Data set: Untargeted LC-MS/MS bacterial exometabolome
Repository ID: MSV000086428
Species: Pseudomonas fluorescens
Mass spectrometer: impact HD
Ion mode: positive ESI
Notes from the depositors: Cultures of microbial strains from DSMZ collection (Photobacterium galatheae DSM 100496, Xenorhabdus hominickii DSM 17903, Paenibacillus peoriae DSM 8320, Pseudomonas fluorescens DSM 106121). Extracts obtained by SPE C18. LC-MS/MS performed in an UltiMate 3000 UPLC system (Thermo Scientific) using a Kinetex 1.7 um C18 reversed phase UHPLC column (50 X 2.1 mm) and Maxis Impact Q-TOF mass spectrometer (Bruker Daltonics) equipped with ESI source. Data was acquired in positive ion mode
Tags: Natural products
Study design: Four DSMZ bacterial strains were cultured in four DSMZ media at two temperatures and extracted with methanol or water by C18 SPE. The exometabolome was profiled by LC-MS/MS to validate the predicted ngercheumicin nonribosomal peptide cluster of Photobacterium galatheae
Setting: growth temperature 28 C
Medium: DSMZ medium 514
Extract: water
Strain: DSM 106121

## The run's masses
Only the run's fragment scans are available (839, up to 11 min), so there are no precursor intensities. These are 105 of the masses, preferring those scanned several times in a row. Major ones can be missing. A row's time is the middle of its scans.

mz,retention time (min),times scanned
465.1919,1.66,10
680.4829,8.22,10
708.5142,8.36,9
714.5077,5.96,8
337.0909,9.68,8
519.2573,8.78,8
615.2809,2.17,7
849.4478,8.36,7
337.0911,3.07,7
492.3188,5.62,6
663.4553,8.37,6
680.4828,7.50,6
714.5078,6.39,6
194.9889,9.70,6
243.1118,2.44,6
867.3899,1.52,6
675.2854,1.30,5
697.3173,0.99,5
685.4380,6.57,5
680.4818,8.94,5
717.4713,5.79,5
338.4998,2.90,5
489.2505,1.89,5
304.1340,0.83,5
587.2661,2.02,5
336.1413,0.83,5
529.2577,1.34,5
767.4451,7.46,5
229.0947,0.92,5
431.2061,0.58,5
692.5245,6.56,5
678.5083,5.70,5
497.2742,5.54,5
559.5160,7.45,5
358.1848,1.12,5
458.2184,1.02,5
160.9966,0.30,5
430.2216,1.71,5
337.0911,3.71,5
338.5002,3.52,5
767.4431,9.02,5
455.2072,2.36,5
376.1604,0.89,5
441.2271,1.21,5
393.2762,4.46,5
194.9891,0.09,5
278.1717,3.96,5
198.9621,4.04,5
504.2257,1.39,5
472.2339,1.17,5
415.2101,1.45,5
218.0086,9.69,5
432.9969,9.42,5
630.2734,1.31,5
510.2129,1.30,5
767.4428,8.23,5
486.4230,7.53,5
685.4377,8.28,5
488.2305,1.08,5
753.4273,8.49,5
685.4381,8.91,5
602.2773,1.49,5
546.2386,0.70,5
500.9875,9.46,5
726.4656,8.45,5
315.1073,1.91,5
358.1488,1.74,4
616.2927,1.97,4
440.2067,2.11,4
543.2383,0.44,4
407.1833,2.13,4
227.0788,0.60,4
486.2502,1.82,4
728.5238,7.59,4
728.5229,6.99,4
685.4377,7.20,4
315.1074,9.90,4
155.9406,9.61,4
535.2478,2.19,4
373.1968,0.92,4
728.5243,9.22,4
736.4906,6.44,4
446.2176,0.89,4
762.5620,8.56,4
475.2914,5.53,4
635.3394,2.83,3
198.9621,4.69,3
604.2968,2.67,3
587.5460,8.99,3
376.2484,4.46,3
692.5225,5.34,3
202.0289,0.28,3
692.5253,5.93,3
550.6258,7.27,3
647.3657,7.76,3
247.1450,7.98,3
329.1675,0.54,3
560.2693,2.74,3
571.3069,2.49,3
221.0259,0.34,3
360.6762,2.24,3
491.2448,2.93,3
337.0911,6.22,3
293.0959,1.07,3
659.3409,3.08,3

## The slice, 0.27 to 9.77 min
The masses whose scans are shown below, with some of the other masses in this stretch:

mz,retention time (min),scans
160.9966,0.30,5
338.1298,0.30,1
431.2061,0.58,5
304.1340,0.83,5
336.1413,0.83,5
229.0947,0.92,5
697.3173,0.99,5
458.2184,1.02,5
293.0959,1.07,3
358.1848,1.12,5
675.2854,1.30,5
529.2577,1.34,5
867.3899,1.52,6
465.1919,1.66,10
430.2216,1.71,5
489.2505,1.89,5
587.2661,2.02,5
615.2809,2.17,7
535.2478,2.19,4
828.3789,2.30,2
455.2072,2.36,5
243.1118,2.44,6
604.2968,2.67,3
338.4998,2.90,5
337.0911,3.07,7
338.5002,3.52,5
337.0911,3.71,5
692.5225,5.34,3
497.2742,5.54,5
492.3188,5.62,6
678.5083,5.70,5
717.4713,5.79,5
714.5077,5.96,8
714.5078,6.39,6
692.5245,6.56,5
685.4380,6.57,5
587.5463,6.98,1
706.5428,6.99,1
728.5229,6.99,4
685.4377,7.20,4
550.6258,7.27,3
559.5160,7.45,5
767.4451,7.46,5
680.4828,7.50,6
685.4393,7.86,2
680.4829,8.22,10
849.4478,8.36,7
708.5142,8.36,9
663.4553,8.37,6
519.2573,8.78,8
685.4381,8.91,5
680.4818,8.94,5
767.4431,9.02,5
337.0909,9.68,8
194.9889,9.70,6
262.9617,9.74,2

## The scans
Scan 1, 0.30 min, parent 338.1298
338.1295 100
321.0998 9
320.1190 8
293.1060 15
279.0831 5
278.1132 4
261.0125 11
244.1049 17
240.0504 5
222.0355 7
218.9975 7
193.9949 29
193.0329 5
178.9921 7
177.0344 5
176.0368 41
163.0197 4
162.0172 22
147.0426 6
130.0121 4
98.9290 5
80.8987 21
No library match. No formula scored well. Precursor loses H2O to 320.1190, CH3NO to 293.1060.

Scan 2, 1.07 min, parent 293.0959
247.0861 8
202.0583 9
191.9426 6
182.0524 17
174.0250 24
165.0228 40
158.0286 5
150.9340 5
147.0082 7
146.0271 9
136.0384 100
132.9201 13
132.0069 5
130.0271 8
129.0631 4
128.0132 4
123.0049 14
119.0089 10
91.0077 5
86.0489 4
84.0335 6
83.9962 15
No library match. No formula scored well.

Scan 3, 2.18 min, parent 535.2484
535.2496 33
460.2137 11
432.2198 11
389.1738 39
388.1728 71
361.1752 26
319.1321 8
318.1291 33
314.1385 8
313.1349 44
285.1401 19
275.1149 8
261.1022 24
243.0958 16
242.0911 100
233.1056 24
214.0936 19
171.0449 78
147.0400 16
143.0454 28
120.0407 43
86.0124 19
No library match. No formula scored well. Precursor loses C2H5NO2 to 460.2137.

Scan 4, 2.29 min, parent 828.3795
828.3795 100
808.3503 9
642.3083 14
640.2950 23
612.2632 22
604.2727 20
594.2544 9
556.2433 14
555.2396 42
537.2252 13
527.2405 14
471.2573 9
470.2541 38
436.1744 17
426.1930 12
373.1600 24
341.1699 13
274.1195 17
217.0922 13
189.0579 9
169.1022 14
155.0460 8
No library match. No formula scored well. By mass alone: 169.1022 C13H13+.

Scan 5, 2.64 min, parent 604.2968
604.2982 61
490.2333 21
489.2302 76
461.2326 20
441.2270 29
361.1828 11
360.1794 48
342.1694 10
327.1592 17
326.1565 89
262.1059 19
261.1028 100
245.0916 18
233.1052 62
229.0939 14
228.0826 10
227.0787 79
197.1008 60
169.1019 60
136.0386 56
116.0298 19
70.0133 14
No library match. Candidate ion formulas, none certain: C32H46NO8S+ 0.19. By mass alone: 169.1019 C13H13+.

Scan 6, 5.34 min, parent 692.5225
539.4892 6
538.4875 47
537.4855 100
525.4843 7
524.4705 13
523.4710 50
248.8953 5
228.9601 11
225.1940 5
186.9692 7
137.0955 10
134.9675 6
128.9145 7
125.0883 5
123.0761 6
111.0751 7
Fragment formulas: 537.4855 C34H65O4+, 525.4843 C33H65O4+, 524.4705 C32H62NO4+, 523.4710 C33H63O4+, 137.0955 C9H13O+. Ion C37H75NO8P+, likely [M+H]+ of C37H74NO8P; structure open. Estimated probability 0.90. Likely class: Glycerophospholipids.
Candidates for C37H74NO8P [M+H]+, with the chance of each:
- CCCCCCCCCCCCCCCC(=O)OCC(COP(=O)(O)OCCNC)OC(=O)CCCCCCCCCCCCCC: 9%
- CCCCCCCCCCCCCCCC(=O)OC(COC(=O)CCCCCCCCCCCCCC)COP(=O)(O)OCCNC: 6%
- other: 85%

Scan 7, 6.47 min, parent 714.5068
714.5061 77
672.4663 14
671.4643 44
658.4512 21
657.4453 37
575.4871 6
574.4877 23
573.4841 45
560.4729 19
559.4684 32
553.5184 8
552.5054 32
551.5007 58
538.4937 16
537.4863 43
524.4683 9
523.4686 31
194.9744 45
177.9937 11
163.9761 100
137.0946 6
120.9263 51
Composition C37H74NNaO8P+; not identified further. Another ion of the same compound would help confirm this. Estimated probability 0.93.

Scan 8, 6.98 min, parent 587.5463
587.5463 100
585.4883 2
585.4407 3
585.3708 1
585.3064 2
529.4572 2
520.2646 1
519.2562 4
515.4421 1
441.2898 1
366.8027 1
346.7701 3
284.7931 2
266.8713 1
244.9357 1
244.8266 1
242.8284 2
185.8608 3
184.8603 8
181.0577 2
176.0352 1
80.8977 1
Likely inorganic or metal-containing ion. This scan alone may not settle the call. Estimated probability 0.78.

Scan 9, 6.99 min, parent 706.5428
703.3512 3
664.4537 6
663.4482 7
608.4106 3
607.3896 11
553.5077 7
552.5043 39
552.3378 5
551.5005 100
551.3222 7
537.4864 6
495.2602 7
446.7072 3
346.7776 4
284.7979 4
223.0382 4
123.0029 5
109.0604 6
Assigned ions: 551.5005 C35H67O4+, 537.4864 C34H65O4+. Composition C38H77NO8P+; not identified further. Estimated probability 0.96. Likely class: Glycerophospholipids.

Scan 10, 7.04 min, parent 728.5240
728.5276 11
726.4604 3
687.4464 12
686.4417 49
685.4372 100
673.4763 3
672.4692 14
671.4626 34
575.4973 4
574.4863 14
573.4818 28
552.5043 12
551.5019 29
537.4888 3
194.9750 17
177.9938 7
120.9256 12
Composition C38H76NNaO8P+; not identified further. Another ion of the same compound would help confirm this. Some main peaks are unassigned, so the spectrum may be mixed.

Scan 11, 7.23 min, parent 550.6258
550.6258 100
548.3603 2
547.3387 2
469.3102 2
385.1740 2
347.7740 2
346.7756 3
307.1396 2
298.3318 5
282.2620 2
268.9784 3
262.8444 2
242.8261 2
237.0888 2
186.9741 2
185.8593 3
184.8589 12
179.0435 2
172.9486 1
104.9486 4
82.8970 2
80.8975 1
Likely inorganic or metal-containing ion. This scan alone may not settle the call. Estimated probability 0.77.

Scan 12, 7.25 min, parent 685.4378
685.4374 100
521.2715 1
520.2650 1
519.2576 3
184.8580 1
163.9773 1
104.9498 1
Ion formula probably C42H63NaO4P+. Another ion of the same compound would help confirm this.

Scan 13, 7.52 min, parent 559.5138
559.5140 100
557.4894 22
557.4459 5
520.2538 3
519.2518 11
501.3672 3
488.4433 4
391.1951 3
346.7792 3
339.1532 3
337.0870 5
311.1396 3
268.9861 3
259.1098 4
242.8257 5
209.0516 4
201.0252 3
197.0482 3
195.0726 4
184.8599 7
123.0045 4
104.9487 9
Likely inorganic or metal-containing ion. This scan alone may not settle the call. Estimated probability 0.75.

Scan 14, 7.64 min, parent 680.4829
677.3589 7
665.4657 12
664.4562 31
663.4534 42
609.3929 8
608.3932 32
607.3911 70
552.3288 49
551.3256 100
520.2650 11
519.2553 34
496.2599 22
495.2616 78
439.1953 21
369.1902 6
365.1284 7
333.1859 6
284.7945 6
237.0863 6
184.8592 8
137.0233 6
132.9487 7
Assigned product ions: 551.3256 C34H48O4P+, 495.2616 C30H40O4P+. Ion formula probably C42H67NO4P+. Estimated probability 0.86.

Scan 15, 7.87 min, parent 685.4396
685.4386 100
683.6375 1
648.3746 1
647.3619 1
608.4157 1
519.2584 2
Ion formula probably C42H63NaO4P+. Another ion of the same compound would help confirm this.

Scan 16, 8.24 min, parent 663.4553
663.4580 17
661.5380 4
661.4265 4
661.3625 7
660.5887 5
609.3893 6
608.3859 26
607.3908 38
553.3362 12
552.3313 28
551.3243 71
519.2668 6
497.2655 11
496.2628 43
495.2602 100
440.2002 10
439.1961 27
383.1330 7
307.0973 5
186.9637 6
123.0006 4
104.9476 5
Ion formula probably C42H64O4P+. Another ion of the same compound would help confirm this. Some main peaks are unassigned, so the spectrum may be mixed.

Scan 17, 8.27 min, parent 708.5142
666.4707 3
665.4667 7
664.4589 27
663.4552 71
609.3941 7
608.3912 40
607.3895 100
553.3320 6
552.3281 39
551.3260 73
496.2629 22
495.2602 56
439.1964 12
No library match. Candidate ion formulas, none certain: C37H75NO9P+ 0.10. Precursor loses C2H7N to 663.4552.

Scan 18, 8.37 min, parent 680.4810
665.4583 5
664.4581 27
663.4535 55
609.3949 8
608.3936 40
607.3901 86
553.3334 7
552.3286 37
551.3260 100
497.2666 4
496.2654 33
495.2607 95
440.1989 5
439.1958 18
Fragment formulas: 663.4535 C42H64O4P+, 607.3901 C38H56O4P+, 551.3260 C34H48O4P+. Ion formula probably C42H67NO4P+. Estimated probability 0.74. Likely class: Organic phosphoric acids and derivatives.

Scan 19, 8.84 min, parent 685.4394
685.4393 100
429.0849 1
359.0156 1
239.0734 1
Ion formula probably C42H63NaO4P+. Another ion of the same compound would help confirm this.

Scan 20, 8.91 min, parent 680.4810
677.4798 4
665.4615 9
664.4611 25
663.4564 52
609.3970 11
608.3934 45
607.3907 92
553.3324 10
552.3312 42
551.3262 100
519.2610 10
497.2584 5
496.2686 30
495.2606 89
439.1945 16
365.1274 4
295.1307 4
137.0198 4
Fragment formulas: 663.4564 C42H64O4P+, 607.3907 C38H56O4P+, 551.3262 C34H48O4P+, 365.1274 C22H22O3P+. [M+NH4]+ of C42H63O4P, probably Tris(2,4-di-tert-butylphenyl)phosphate, CC(C)(C)c1ccc(OP(=O)(Oc2ccc(C(C)(C)C)cc2C(C)(C)C)Oc2ccc(C(C)(C)C)cc2C(C)(C)C)c(C(C)(C)C)c1. Estimated probability 0.74.
Candidates for C42H63O4P [M+NH4]+, with the chance of each:
- Tris(2,4-di-tert-butylphenyl)phosphate, CC(C)(C)c1ccc(OP(=O)(Oc2ccc(C(C)(C)C)cc2C(C)(C)C)Oc2ccc(C(C)(C)C)cc2C(C)(C)C)c(C(C)(C)C)c1: 74%
- other: 26%

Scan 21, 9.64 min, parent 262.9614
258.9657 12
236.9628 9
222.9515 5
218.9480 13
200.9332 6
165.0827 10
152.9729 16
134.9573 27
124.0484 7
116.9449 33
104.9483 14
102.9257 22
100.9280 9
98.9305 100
Likely inorganic or metal-containing ion. Estimated probability 0.80.

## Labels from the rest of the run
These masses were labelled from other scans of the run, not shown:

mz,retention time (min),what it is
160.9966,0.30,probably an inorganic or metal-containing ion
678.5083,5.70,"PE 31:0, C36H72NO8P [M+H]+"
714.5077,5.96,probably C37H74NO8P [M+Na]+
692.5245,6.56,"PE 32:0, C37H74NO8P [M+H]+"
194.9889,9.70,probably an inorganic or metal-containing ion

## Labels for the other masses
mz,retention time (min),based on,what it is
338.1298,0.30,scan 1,unknown
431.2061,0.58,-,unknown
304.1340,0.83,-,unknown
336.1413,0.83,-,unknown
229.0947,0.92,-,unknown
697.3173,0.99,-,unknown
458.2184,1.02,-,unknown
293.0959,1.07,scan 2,unknown
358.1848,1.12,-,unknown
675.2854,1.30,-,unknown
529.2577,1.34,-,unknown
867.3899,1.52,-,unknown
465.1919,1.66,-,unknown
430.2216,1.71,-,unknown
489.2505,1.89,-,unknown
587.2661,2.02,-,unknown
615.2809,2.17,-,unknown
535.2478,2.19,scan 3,unknown
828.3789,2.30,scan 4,unknown
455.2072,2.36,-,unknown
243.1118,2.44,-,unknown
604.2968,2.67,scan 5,unknown
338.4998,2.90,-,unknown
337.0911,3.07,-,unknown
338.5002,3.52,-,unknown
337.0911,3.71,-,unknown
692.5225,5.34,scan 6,probably C37H74NO8P [M+H]+
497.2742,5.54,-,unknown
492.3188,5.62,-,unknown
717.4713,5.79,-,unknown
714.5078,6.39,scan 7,probably C37H74NNaO8P+
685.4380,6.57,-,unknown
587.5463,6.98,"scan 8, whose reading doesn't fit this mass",unknown
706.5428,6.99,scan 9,C38H77NO8P+
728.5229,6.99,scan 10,probably C38H76NNaO8P+ (the spectrum may be mixed)
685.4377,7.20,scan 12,tentatively C42H63NaO4P+
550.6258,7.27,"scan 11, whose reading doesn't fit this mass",unknown
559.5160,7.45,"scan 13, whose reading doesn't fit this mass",unknown
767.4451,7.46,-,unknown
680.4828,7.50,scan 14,tentatively C42H67NO4P+
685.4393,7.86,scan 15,tentatively C42H63NaO4P+
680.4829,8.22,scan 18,tentatively C42H67NO4P+
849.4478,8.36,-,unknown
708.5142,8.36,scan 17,unknown
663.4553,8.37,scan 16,tentatively C42H64O4P+ (the spectrum may be mixed)
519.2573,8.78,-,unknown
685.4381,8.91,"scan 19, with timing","probably [M+Na]+ of the molecule that gives 680.4818 (likely Tris(2,4-di-tert-butylphenyl)phosphate), usually a lab contaminant"
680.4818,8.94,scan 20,"likely Tris(2,4-di-tert-butylphenyl)phosphate, C42H63O4P [M+NH4]+, usually a lab contaminant"
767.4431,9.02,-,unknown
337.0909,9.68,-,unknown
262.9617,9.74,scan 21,probably an inorganic or metal-containing ion

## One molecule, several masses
- At 8.94 min, 2 masses probably come from one molecule, likely Tris(2,4-di-tert-butylphenyl)phosphate (C42H63O4P), usually a lab contaminant: 680.4818 [M+NH4]+ and 685.4381 [M+Na]+.